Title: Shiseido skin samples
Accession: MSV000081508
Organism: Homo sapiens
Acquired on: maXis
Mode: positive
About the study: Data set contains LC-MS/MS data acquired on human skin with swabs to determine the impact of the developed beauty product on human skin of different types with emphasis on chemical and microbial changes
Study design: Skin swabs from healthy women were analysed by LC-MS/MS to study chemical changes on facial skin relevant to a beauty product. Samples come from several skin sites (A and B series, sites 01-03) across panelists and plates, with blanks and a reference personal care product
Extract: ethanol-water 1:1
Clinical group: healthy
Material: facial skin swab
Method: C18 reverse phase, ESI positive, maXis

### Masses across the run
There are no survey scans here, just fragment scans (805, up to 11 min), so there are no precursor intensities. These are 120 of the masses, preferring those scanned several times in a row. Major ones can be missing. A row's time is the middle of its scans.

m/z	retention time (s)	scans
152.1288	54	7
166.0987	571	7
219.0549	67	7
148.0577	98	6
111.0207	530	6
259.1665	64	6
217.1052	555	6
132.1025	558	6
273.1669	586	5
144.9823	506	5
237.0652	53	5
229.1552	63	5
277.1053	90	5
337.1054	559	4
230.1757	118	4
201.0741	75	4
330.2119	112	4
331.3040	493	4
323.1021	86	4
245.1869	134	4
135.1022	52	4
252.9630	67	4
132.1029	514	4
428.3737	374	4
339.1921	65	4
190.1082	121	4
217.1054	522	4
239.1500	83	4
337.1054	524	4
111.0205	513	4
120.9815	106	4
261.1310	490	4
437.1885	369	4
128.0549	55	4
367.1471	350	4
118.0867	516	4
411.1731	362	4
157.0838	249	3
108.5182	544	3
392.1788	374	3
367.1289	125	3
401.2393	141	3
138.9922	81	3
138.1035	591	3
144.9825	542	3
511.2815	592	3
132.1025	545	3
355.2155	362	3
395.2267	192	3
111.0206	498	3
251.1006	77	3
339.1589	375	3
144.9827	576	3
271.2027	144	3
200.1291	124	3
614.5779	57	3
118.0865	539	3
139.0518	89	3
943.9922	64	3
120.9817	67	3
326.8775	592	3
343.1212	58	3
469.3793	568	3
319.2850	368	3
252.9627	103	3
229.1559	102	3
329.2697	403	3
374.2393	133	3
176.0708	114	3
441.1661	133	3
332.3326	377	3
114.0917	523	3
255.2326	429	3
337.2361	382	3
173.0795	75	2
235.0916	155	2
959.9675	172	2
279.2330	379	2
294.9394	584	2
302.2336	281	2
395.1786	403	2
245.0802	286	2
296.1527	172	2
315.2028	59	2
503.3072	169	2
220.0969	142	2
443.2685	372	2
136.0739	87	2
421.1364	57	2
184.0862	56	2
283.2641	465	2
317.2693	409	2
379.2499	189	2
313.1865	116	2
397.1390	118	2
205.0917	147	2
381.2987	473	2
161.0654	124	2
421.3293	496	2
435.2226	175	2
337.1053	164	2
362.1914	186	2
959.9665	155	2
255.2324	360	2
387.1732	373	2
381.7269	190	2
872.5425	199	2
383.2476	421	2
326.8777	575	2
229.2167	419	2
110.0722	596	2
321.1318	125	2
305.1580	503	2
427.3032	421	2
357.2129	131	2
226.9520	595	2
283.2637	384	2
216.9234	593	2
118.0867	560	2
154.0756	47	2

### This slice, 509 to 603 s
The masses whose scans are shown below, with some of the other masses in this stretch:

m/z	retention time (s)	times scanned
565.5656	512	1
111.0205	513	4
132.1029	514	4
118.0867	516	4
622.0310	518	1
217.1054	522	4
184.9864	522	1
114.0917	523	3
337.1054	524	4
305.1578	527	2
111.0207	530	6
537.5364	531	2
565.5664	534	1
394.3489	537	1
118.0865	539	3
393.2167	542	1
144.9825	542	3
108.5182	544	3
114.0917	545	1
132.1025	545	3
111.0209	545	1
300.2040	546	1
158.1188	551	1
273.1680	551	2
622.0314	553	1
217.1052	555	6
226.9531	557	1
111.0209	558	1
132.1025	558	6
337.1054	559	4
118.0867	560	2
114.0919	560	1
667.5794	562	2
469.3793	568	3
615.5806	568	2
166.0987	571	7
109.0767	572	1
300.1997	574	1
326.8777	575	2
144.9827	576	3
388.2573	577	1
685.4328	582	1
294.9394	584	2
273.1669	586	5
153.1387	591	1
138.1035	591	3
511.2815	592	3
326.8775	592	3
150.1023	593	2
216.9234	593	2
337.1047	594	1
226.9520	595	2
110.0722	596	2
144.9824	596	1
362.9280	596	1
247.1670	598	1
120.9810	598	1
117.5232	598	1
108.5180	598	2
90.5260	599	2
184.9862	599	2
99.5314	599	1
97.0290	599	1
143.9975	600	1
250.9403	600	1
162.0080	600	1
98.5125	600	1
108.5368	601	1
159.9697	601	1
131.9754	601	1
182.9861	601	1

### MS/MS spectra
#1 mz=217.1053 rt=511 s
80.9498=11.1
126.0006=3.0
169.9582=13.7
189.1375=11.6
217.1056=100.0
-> Reads as inorganic or metal-containing ion. This scan alone may not settle the call. (p = 0.78)

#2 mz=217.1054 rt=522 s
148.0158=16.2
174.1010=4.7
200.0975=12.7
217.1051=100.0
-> Reads as inorganic or metal-containing ion. This scan alone may not settle the call. (p = 0.77)

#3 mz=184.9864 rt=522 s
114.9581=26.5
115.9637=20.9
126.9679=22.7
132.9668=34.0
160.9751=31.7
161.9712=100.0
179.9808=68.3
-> Reads as inorganic or metal-containing ion. (p = 0.80)

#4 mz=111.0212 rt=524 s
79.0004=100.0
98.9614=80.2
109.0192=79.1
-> Tentative composition C2H8O3P+. This scan alone may not settle the call.

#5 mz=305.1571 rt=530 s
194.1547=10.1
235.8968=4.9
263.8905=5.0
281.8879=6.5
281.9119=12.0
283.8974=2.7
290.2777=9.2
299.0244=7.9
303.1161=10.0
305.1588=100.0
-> Tentative composition C12H26NaO7+. Another ion of the same compound would help confirm this.

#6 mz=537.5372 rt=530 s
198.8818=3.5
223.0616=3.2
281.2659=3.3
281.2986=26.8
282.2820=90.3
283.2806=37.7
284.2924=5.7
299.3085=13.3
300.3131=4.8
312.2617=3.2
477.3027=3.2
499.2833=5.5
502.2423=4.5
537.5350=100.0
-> [M+H]+ of C34H68N2O2; a weak lead is N-[2-(hexadecanoylamino)ethyl]hexadecanamide, CCCCCCCCCCCCCCCC(=O)NCCNC(=O)CCCCCCCCCCCCCCC or something close to it. This scan alone may not settle the call. (p = 0.56).
Fragment ions: m/z 281.2986 C18H37N2+ | m/z 282.2820 C18H36NO+ | m/z 284.2924 C18H38NO+ | m/z 299.3085 C18H39N2O+ | m/z 537.5350 C34H69N2O2+ precursor

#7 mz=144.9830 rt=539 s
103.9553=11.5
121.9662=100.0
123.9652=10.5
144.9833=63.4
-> Tentative composition C5H2N2NaS+. This scan alone may not settle the call. Some main peaks are unassigned, so the spectrum may be mixed.

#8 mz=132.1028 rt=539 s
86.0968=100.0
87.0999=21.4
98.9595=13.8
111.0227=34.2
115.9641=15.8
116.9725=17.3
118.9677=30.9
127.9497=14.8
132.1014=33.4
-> Ion formula C6H14NO2+; adduct and structure open. This scan alone may not settle the call.

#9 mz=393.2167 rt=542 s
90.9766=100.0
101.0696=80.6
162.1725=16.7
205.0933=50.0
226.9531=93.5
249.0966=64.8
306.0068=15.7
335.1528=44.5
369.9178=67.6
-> By mass alone: 162.1725 C6H20N5+, 101.0696 C4H9N2O+.

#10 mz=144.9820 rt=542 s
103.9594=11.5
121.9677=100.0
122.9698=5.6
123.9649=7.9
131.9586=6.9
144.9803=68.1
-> Reads as inorganic or metal-containing ion. (p = 0.80)

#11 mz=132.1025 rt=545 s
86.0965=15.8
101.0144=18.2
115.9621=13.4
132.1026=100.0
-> Likely formula C6H13NO2 ([M+H]+, ion C6H14NO2+).

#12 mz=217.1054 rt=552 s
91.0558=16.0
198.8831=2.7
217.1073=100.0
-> Reads as inorganic or metal-containing ion. This scan alone may not settle the call. (p = 0.77)

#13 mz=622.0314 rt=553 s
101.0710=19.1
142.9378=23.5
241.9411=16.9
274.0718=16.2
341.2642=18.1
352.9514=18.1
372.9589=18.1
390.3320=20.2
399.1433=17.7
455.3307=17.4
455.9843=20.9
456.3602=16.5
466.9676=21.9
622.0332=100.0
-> By mass alone: 101.0710 C4H9N2O+.

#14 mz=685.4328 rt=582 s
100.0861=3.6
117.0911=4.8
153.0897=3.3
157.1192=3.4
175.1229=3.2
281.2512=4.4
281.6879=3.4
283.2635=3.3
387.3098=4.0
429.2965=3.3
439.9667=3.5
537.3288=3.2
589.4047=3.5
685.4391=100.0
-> Tentative composition C42H63NaO4P+. Another ion of the same compound would help confirm this.

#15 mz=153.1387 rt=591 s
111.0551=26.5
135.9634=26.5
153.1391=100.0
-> Ion formula C9H17N2+; adduct and structure open. This scan alone may not settle the call.

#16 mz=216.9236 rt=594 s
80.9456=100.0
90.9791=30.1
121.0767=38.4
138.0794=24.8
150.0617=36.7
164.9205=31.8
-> Reads as salt cluster ion (C2H2O4ClNa4+). This scan alone may not settle the call. (p = 0.95)

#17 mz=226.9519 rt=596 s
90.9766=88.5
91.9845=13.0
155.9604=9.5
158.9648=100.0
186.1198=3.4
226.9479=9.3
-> Reads as salt cluster ion. (p = 0.80)

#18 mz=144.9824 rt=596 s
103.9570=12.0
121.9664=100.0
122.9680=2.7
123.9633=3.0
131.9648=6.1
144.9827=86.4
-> Reads as inorganic or metal-containing ion. (p = 0.80)

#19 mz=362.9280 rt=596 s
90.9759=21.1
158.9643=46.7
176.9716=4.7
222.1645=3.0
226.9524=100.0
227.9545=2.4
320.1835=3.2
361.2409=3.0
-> Reads as salt cluster ion. (p = 0.80)

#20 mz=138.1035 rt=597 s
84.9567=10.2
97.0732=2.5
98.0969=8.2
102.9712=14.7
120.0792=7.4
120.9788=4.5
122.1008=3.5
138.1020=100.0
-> Likely formula C7H11N3 ([M+H]+, ion C7H12N3+).

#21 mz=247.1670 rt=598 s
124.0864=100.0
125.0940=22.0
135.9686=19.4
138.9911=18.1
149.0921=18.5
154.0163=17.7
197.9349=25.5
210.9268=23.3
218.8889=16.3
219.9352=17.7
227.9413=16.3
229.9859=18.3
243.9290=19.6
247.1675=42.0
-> Tentative composition C12H19N6+. This scan alone may not settle the call. Some main peaks are unassigned, so the spectrum may be mixed.

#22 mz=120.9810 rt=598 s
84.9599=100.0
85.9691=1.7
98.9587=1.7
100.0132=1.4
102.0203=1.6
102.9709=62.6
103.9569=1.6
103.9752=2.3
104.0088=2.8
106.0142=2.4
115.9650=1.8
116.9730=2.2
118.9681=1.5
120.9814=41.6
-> Losses from the precursor: H2O to 102.9709, 2 H2O to 84.9599.

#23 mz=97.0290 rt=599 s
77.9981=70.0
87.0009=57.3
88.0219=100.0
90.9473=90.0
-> Tentative composition C5H5O2+. This scan alone may not settle the call.

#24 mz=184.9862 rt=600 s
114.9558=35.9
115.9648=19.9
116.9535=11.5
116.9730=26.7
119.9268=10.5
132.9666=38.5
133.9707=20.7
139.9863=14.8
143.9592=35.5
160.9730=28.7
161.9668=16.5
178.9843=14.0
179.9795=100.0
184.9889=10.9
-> Reads as inorganic or metal-containing ion. (p = 0.80)

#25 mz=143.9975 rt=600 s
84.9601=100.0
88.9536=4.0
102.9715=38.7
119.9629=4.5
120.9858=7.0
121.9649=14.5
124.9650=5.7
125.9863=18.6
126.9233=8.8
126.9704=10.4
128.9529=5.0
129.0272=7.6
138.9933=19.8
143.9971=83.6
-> Reads as inorganic or metal-containing ion. (p = 0.80)

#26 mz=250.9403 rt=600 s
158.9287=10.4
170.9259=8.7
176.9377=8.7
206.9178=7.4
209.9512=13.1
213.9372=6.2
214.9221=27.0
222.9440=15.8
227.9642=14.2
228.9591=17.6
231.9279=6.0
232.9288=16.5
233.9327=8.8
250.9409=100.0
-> Tentative composition C4H5NaO7PS+. This scan alone may not settle the call.

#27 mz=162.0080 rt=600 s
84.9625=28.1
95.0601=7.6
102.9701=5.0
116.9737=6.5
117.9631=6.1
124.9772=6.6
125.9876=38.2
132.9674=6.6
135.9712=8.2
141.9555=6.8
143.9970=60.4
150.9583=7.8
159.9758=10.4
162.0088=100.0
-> Reads as inorganic or metal-containing ion. This scan alone may not settle the call. (p = 0.77)

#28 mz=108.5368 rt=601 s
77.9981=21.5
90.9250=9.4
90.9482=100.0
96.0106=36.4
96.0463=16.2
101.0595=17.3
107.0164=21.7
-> Reads as inorganic or metal-containing ion. This scan alone may not settle the call. (p = 0.78)

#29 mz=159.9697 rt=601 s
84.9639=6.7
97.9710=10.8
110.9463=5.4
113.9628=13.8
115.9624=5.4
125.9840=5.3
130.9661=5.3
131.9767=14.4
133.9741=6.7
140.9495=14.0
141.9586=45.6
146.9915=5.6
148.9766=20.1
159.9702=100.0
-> Reads as inorganic or metal-containing ion. This scan alone may not settle the call. (p = 0.78)

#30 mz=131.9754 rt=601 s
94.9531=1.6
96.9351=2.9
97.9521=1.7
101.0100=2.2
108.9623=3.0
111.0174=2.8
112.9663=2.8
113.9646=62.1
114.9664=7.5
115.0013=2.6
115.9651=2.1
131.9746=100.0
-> Reads as inorganic or metal-containing ion. (p = 0.80)

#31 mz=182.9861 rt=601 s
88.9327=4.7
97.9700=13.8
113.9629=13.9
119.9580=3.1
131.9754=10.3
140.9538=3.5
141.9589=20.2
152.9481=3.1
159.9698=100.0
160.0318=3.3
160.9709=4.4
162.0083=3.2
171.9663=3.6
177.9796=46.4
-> Reads as inorganic or metal-containing ion. (p = 0.80)

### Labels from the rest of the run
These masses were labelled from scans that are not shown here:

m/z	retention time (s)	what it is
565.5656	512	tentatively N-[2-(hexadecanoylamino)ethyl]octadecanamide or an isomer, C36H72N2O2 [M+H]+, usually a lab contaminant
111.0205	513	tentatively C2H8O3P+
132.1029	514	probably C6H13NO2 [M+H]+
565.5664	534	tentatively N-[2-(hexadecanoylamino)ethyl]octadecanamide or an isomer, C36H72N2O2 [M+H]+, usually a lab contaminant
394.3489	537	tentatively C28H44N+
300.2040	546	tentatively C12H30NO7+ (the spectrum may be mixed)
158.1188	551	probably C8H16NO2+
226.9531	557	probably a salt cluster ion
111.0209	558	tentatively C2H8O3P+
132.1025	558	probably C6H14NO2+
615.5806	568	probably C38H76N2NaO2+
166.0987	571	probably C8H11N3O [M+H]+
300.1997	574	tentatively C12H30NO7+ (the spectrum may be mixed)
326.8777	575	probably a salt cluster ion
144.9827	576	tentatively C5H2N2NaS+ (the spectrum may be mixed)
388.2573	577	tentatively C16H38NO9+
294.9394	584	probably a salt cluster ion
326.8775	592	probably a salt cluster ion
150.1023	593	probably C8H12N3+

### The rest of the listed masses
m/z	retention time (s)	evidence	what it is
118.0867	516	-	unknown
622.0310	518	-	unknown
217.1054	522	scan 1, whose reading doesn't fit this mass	unknown
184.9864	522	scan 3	probably an inorganic or metal-containing ion
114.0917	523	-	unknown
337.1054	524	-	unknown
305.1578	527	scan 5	tentatively C12H26NaO7+
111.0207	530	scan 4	tentatively C2H8O3P+
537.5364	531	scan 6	tentatively N-[2-(hexadecanoylamino)ethyl]hexadecanamide or an isomer, C34H68N2O2 [M+H]+, usually a lab contaminant
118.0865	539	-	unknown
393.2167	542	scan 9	unknown
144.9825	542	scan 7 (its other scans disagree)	tentatively C5H2N2NaS+ (the spectrum may be mixed)
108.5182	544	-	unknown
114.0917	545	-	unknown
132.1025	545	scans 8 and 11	probably C6H13NO2 [M+H]+
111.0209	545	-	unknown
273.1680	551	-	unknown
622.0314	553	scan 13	unknown
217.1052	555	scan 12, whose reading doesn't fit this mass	unknown
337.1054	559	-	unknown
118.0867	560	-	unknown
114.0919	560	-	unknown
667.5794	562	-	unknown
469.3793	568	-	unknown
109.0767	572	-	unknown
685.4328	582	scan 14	tentatively C42H63NaO4P+
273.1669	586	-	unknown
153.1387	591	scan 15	probably C9H17N2+
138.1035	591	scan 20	probably C7H11N3 [M+H]+
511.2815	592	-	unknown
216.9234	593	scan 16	probably a salt cluster ion
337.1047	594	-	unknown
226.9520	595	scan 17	probably a salt cluster ion
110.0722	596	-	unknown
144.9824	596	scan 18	probably an inorganic or metal-containing ion
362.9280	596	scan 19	probably a salt cluster ion
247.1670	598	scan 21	tentatively C12H19N6+ (the spectrum may be mixed)
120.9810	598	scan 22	unknown
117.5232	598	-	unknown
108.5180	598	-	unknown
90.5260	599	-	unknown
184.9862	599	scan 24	probably an inorganic or metal-containing ion
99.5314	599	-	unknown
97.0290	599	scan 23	tentatively C5H5O2+
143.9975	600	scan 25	probably an inorganic or metal-containing ion
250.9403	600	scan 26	tentatively C4H5NaO7PS+
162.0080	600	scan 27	probably an inorganic or metal-containing ion
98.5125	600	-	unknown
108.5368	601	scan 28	probably an inorganic or metal-containing ion
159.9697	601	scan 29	probably an inorganic or metal-containing ion
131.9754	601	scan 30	probably an inorganic or metal-containing ion
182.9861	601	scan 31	probably an inorganic or metal-containing ion